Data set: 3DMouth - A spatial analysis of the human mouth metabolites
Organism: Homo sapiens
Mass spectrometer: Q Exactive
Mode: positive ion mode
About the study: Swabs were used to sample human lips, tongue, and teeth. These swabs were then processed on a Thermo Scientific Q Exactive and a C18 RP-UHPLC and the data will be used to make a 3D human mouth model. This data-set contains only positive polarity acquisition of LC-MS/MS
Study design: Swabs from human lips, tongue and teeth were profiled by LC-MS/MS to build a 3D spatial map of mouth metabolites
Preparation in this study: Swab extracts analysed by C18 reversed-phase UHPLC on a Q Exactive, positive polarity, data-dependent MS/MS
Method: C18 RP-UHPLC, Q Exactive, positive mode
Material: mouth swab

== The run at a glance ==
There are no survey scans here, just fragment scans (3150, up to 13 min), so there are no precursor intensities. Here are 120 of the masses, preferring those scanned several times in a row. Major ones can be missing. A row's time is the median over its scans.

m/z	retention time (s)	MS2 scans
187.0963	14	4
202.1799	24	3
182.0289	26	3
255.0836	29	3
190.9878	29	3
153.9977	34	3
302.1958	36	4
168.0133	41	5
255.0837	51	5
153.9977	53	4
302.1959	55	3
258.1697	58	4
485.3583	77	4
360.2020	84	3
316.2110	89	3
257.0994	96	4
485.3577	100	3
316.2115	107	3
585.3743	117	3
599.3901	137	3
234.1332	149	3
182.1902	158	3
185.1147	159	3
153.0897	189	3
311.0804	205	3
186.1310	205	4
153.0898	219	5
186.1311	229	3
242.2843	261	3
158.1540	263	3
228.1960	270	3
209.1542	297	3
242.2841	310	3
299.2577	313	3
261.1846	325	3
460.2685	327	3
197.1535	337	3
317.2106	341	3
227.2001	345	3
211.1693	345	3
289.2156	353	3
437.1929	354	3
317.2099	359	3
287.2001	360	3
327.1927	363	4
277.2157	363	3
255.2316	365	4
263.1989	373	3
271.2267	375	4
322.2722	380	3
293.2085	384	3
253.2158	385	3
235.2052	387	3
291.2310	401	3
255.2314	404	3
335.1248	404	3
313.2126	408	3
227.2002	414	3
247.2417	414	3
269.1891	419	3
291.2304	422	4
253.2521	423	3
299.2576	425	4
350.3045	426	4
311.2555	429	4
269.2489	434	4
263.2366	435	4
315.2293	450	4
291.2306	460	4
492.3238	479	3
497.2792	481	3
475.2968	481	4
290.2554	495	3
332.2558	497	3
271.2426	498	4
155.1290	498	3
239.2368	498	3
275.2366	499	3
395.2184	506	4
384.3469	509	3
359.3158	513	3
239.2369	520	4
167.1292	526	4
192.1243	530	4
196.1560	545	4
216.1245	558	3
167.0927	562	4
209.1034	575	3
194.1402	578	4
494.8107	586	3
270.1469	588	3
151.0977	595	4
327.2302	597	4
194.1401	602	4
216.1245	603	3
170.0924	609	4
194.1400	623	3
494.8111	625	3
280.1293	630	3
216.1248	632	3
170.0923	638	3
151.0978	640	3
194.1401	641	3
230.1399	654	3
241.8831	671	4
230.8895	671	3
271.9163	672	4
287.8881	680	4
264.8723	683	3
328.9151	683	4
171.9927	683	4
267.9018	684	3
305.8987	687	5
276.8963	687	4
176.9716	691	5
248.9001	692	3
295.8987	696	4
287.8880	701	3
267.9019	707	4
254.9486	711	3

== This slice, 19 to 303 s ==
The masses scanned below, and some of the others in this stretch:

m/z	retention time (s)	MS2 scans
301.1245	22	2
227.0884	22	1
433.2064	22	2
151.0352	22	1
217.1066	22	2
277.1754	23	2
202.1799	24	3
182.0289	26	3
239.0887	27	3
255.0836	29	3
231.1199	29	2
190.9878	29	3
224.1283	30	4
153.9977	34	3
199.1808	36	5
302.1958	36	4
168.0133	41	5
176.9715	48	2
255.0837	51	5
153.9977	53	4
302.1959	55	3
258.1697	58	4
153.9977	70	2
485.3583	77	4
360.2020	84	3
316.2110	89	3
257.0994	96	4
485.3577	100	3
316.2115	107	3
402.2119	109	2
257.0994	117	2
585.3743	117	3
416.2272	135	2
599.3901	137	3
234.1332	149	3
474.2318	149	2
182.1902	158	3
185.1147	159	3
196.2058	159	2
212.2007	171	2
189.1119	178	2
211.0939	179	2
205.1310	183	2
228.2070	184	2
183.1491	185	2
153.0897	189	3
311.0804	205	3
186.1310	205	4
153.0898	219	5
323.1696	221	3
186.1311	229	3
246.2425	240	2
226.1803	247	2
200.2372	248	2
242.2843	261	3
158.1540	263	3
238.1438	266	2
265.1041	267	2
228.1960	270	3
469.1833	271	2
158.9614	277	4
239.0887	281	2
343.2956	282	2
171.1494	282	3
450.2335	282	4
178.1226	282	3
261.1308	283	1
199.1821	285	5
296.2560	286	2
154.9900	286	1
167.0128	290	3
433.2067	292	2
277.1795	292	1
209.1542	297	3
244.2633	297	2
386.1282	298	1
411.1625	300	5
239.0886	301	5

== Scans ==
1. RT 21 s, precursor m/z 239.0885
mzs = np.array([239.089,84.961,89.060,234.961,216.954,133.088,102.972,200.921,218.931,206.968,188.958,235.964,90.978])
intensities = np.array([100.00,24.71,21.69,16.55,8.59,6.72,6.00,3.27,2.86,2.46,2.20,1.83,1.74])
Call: Reads as inorganic or metal-containing ion. A better scan would help confirm this. Confidence 0.78.

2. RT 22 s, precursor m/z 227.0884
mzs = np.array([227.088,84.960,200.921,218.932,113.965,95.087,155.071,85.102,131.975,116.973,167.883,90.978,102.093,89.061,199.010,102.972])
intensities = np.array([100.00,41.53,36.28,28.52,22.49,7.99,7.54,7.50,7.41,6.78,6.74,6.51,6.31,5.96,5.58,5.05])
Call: Reads as inorganic or metal-containing ion. A better scan would help confirm this. Confidence 0.78.

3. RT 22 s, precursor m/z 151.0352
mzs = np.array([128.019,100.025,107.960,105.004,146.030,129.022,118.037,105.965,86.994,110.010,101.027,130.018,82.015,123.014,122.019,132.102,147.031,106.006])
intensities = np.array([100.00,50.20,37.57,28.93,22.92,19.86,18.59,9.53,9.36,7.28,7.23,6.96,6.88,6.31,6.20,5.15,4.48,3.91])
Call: Reads as magnesium adduct ion (MgC5H7N2O2+). Confidence 0.79.

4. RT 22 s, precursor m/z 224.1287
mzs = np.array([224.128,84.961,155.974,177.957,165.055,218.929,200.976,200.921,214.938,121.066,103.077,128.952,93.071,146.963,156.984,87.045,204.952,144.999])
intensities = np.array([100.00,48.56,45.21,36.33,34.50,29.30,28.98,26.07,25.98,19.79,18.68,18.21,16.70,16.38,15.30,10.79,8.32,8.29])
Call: The ion is C12H18NO3+. A better scan would help confirm this. Much of the strong signal is not assigned to this ion.

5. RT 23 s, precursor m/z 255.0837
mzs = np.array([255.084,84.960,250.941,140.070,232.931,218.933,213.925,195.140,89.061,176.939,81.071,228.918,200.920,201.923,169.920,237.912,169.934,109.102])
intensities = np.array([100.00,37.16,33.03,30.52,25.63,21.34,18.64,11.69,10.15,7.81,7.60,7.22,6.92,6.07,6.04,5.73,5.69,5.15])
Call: Tentative composition C10H16NaO6+. Another ion of the same compound would help confirm this. Much of the strong signal is not assigned to this ion.

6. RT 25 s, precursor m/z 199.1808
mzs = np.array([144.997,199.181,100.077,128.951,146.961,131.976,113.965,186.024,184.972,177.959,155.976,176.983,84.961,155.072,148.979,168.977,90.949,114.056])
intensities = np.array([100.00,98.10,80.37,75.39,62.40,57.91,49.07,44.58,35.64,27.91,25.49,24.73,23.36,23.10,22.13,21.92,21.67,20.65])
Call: Tentative composition C11H23N2O+. The call may need more than this one scan. Much of the strong signal is not assigned to this ion.

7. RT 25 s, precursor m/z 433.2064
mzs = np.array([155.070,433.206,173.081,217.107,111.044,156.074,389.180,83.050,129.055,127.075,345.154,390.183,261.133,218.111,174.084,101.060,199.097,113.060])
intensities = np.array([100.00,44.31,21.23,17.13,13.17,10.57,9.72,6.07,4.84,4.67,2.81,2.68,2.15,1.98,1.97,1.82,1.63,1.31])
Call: Tentatively 1,4,7,14,17,20-hexaoxacyclohexacosane-8,13,21,26-tetrone, O=C1CCCCC(=O)OCCOCCOC(=O)CCCCC(=O)OCCOCCO1 (C20H32O10, [M+H]+). Confidence 0.67. Class: Carboxylic acids and derivatives.
Ranked candidates for C20H32O10 [M+H]+:
  1,4,7,14,17,20-hexaoxacyclohexacosane-8,13,21,26-tetrone, O=C1CCCCC(=O)OCCOCCOC(=O)CCCCC(=O)OCCOCCO1 (0.67)
  none of these (0.33)
Peak assignments:
  433.206 precursor
  389.180 C18H29O9+
  217.107 C10H17O5+
  173.081 C8H13O4+
  155.070 C8H11O3+
  129.055 C6H9O3+
  127.075 C7H11O2+
  111.044 C6H7O2+
  83.050 C5H7O+

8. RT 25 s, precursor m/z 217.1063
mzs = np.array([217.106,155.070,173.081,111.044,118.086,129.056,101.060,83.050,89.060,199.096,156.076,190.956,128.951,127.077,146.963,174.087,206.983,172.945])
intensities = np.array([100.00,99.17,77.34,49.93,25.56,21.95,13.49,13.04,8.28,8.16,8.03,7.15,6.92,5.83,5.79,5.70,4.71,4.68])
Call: Low-mass fragments fit 101.060 C5H9O2+, 89.060 C4H9O2+, 83.050 C5H7O+.

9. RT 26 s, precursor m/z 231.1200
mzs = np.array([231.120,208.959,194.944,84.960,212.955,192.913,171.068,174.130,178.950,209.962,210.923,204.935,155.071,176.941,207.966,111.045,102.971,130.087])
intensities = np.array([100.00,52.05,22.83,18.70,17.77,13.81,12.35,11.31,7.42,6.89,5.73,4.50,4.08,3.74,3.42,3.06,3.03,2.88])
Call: Tentative composition C9H20NaO5+. A better scan would help confirm this. Much of the strong signal is not assigned to this ion.

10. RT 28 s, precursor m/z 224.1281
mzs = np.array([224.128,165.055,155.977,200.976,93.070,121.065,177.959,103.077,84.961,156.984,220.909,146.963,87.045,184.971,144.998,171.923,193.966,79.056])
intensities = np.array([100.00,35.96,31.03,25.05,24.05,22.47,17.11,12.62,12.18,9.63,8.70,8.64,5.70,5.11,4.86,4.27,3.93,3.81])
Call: The ion is C12H18NO3+. A better scan would help confirm this.

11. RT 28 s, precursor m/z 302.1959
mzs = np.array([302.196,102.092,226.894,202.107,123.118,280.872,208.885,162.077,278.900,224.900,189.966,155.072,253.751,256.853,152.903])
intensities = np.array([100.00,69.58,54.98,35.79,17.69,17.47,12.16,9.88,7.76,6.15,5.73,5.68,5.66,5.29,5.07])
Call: C15H28NO5+; most likely C15H27NO5 as [M+H]+. No structure assigned. A better scan would help confirm this. Confidence 0.78.
Ranked candidates for C15H27NO5 [M+H]+:
  CC1(C)CC(O)CC(C)(C)N1CCOC(=O)CCC(=O)O (0.42)
  none of these (0.58)
Peak assignments:
  302.196 precursor
  202.107 C9H16NO4+
  162.077 C6H12NO4+
  123.118 C9H15+
  102.092 C5H12NO+

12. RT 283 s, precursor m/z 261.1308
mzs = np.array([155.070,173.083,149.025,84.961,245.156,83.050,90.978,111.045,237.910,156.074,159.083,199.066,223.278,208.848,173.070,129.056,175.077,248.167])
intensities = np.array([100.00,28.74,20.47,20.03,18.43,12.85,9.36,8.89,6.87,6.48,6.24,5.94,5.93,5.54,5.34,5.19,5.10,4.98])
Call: Reads as magnesium adduct ion (MgC12H19N3O2+). Confidence 0.65.

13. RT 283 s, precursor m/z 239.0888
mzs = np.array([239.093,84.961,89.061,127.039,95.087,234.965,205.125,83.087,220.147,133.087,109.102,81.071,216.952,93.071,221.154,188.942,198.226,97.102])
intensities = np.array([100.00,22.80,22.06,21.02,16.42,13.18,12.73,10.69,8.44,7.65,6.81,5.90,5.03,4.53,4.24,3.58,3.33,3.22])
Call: Low-mass fragments fit 133.087 C6H13O3+, 109.102 C8H13+, 97.102 C7H13+, 93.071 C7H9+, 83.087 C6H11+, 81.071 C6H9+. Possible markers: 133.087 (polyethylene glycol unit).

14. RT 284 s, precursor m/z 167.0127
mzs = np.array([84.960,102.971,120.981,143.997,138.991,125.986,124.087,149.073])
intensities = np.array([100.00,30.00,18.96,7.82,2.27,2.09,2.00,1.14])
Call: Reads as inorganic or metal-containing ion. Confidence 0.80.

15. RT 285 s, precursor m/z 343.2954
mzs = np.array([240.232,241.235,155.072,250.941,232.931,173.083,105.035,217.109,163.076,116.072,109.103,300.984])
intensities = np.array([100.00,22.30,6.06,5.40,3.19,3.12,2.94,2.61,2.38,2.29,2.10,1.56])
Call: The ion is C19H39N2O3+. A better scan would help confirm this. Confidence 0.98.
Peak assignments:
  240.232 C15H30NO+

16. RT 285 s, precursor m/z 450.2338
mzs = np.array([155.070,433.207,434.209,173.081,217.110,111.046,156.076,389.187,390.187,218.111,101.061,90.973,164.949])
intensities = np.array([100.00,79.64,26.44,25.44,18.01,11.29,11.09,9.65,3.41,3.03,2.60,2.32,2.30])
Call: Likely 1,4,7,14,17,20-hexaoxacyclohexacosane-8,13,21,26-tetrone, O=C1CCCCC(=O)OCCOCCOC(=O)CCCCC(=O)OCCOCCO1 (C20H32O10, [M+NH4]+). Confidence 0.73. Class: Carboxylic acids and derivatives.
Ranked candidates for C20H32O10 [M+NH4]+:
  1,4,7,14,17,20-hexaoxacyclohexacosane-8,13,21,26-tetrone, O=C1CCCCC(=O)OCCOCCOC(=O)CCCCC(=O)OCCOCCO1 (0.73)
  none of these (0.27)
Peak assignments:
  433.207 C20H33O10+
  217.110 C13H15NO2+•
  173.081 C8H13O4+
  155.070 C8H11O3+

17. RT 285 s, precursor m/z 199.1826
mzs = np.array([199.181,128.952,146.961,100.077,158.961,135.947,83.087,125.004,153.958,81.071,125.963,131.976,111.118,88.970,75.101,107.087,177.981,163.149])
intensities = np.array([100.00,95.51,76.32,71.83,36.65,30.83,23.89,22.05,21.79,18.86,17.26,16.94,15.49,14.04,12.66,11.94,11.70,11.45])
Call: No confident match or formula.

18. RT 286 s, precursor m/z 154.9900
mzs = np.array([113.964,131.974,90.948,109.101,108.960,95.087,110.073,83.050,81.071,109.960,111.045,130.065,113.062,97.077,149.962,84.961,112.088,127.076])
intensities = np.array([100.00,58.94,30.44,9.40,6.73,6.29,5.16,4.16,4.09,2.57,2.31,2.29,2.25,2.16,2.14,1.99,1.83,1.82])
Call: Reads as iron adduct ion (FeC4H7N2O+). Confidence 0.92.

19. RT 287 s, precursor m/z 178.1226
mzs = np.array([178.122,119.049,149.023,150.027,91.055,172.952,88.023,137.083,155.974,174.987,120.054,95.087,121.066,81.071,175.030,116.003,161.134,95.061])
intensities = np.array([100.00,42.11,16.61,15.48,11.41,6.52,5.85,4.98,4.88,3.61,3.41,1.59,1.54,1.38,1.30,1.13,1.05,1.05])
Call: Tentative composition C11H16NO+.

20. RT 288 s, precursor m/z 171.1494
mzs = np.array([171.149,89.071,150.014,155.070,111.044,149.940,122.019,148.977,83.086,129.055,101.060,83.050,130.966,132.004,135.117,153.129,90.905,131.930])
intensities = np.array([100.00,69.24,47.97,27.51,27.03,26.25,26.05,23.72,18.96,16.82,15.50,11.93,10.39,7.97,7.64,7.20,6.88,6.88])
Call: C9H19N2O+; most likely C9H18N2O as [M+H]+. No structure assigned. Much of the strong signal is not assigned to this ion.

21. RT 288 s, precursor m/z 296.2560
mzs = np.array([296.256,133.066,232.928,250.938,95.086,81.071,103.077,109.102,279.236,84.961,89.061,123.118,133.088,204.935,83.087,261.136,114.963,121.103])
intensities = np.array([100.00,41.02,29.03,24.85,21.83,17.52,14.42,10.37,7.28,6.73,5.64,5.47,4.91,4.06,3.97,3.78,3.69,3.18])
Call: Tentative composition C16H35NNaO2+. Another ion of the same compound would help confirm this.

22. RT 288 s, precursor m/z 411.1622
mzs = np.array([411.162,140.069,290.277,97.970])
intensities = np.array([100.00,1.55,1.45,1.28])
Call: The ion is C18H28NaO9+. Another ion of the same compound would help confirm this.

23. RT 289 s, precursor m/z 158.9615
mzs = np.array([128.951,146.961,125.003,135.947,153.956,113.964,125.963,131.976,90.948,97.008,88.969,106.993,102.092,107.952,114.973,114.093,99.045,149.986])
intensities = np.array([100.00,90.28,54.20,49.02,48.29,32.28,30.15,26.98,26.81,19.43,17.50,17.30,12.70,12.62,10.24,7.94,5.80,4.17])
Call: Reads as salt cluster ion. Confidence 0.80.

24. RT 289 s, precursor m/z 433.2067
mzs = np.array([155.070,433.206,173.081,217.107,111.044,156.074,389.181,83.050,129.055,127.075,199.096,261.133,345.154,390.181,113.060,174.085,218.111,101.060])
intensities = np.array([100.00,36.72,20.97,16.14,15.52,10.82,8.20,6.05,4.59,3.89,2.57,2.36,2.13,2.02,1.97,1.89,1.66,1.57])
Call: Tentatively 1,4,7,14,17,20-hexaoxacyclohexacosane-8,13,21,26-tetrone, O=C1CCCCC(=O)OCCOCCOC(=O)CCCCC(=O)OCCOCCO1 (C20H32O10, [M+H]+). Confidence 0.67.
Ranked candidates for C20H32O10 [M+H]+:
  1,4,7,14,17,20-hexaoxacyclohexacosane-8,13,21,26-tetrone, O=C1CCCCC(=O)OCCOCCOC(=O)CCCCC(=O)OCCOCCO1 (0.67)
  none of these (0.33)
Peak assignments:
  433.206 precursor
  389.181 C18H29O9+
  217.107 C10H17O5+
  173.081 C8H13O4+
  155.070 C8H11O3+
  129.055 C6H9O3+
  111.044 C6H7O2+
  83.050 C5H7O+

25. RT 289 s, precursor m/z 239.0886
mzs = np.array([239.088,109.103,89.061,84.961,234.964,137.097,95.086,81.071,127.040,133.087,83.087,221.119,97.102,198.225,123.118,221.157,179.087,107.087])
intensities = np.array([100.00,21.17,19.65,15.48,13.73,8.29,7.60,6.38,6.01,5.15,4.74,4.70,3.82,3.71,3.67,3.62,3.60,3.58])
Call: The ion is C10H16NaO5+. Another ion of the same compound would help confirm this.

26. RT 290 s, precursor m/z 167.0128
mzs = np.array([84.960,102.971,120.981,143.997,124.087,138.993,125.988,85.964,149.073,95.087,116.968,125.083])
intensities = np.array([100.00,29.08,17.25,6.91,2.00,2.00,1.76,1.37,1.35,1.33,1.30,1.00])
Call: Reads as inorganic or metal-containing ion. Confidence 0.80.

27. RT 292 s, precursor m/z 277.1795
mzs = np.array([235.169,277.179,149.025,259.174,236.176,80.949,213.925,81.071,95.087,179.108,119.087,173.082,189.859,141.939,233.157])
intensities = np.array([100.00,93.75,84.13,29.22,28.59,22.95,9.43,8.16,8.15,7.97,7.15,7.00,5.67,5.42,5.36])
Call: The ion is C17H25O3+. A better scan would help confirm this.

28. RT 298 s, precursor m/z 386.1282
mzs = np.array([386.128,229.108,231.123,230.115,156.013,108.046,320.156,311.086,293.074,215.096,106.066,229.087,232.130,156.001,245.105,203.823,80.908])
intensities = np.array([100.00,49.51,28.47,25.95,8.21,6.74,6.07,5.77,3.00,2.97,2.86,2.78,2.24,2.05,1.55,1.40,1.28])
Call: Tentative composition C18H20N5O3S+. The call may need more than this one scan.

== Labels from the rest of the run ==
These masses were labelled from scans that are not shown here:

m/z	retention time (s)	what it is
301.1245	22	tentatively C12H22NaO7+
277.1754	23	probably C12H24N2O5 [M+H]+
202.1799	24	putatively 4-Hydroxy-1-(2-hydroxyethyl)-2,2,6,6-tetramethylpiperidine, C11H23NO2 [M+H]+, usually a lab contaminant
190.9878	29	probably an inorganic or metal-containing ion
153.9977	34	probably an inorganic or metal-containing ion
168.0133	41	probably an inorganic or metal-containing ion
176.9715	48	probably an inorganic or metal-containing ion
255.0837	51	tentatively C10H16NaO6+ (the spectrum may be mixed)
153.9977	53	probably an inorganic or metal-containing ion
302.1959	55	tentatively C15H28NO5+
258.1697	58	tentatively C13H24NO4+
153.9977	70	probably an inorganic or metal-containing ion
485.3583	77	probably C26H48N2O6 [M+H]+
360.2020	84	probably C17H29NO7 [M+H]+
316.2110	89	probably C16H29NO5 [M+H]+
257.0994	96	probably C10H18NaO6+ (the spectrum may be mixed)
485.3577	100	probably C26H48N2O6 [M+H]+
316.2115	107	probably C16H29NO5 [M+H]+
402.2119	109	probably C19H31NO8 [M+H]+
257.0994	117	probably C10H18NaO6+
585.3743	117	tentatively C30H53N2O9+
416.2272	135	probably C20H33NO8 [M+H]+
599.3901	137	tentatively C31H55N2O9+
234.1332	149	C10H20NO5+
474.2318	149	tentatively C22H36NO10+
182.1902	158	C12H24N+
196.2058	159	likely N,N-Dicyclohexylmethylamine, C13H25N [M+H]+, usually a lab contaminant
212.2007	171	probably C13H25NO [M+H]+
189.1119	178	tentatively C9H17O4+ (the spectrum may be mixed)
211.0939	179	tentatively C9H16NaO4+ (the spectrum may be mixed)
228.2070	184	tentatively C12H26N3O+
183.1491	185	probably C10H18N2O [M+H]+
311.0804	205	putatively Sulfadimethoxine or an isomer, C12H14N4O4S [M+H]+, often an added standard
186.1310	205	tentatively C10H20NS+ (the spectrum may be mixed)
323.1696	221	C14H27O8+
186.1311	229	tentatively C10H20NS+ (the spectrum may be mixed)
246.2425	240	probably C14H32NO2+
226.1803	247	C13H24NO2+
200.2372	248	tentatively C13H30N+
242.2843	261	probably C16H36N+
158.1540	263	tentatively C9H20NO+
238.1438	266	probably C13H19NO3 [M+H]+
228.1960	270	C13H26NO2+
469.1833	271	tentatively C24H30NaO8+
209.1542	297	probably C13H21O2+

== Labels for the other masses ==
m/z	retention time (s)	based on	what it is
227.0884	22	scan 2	probably an inorganic or metal-containing ion
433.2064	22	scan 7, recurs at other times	tentatively 1,4,7,14,17,20-hexaoxacyclohexacosane-8,13,21,26-tetrone, C20H32O10 [M+H]+, usually a lab contaminant (perhaps background, or a peak's tail)
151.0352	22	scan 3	probably a magnesium adduct ion
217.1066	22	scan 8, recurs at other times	unknown (perhaps background, or a peak's tail)
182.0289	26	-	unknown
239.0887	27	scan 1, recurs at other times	probably an inorganic or metal-containing ion (perhaps background, or a peak's tail)
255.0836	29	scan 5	tentatively C10H16NaO6+ (the spectrum may be mixed)
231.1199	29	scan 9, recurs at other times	tentatively C9H20NaO5+ (the spectrum may be mixed) (perhaps background, or a peak's tail)
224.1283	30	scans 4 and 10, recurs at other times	probably C12H18NO3+ (the spectrum may be mixed) (perhaps background, or a peak's tail)
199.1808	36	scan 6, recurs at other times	tentatively C11H23N2O+ (the spectrum may be mixed) (perhaps background, or a peak's tail)
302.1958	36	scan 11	probably C15H27NO5 [M+H]+
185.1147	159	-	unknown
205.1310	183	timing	probably [M+Na]+ of the molecule that gives 183.1491 (C10H18N2O)
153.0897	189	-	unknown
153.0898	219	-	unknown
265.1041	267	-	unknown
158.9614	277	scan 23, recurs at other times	probably a salt cluster ion (perhaps background, or a peak's tail)
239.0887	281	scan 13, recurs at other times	unknown (perhaps background, or a peak's tail)
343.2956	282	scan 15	probably C19H39N2O3+
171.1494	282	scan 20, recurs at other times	probably C9H18N2O [M+H]+ (the spectrum may be mixed) (perhaps background, or a peak's tail)
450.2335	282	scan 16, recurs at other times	likely 1,4,7,14,17,20-hexaoxacyclohexacosane-8,13,21,26-tetrone, C20H32O10 [M+NH4]+, usually a lab contaminant (perhaps background, or a peak's tail)
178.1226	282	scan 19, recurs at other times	tentatively C11H16NO+ (perhaps background, or a peak's tail)
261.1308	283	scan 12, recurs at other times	probably a magnesium adduct ion (perhaps background, or a peak's tail)
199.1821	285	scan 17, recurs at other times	unknown (perhaps background, or a peak's tail)
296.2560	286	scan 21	tentatively C16H35NNaO2+
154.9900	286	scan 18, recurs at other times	probably an iron adduct ion (perhaps background, or a peak's tail)
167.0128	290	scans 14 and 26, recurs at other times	probably an inorganic or metal-containing ion (perhaps background, or a peak's tail)
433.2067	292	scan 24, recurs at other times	tentatively 1,4,7,14,17,20-hexaoxacyclohexacosane-8,13,21,26-tetrone, C20H32O10 [M+H]+, usually a lab contaminant (perhaps background, or a peak's tail)
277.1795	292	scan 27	probably C17H25O3+
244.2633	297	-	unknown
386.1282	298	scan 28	tentatively C18H20N5O3S+
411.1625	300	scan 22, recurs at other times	probably C18H28NaO9+ (perhaps background, or a peak's tail)
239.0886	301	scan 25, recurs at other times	probably C10H16NaO5+ (perhaps background, or a peak's tail)

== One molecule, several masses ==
- At 185 s, 2 masses probably come from one molecule, C10H18N2O: 183.1491 [M+H]+ and 205.1310 [M+Na]+.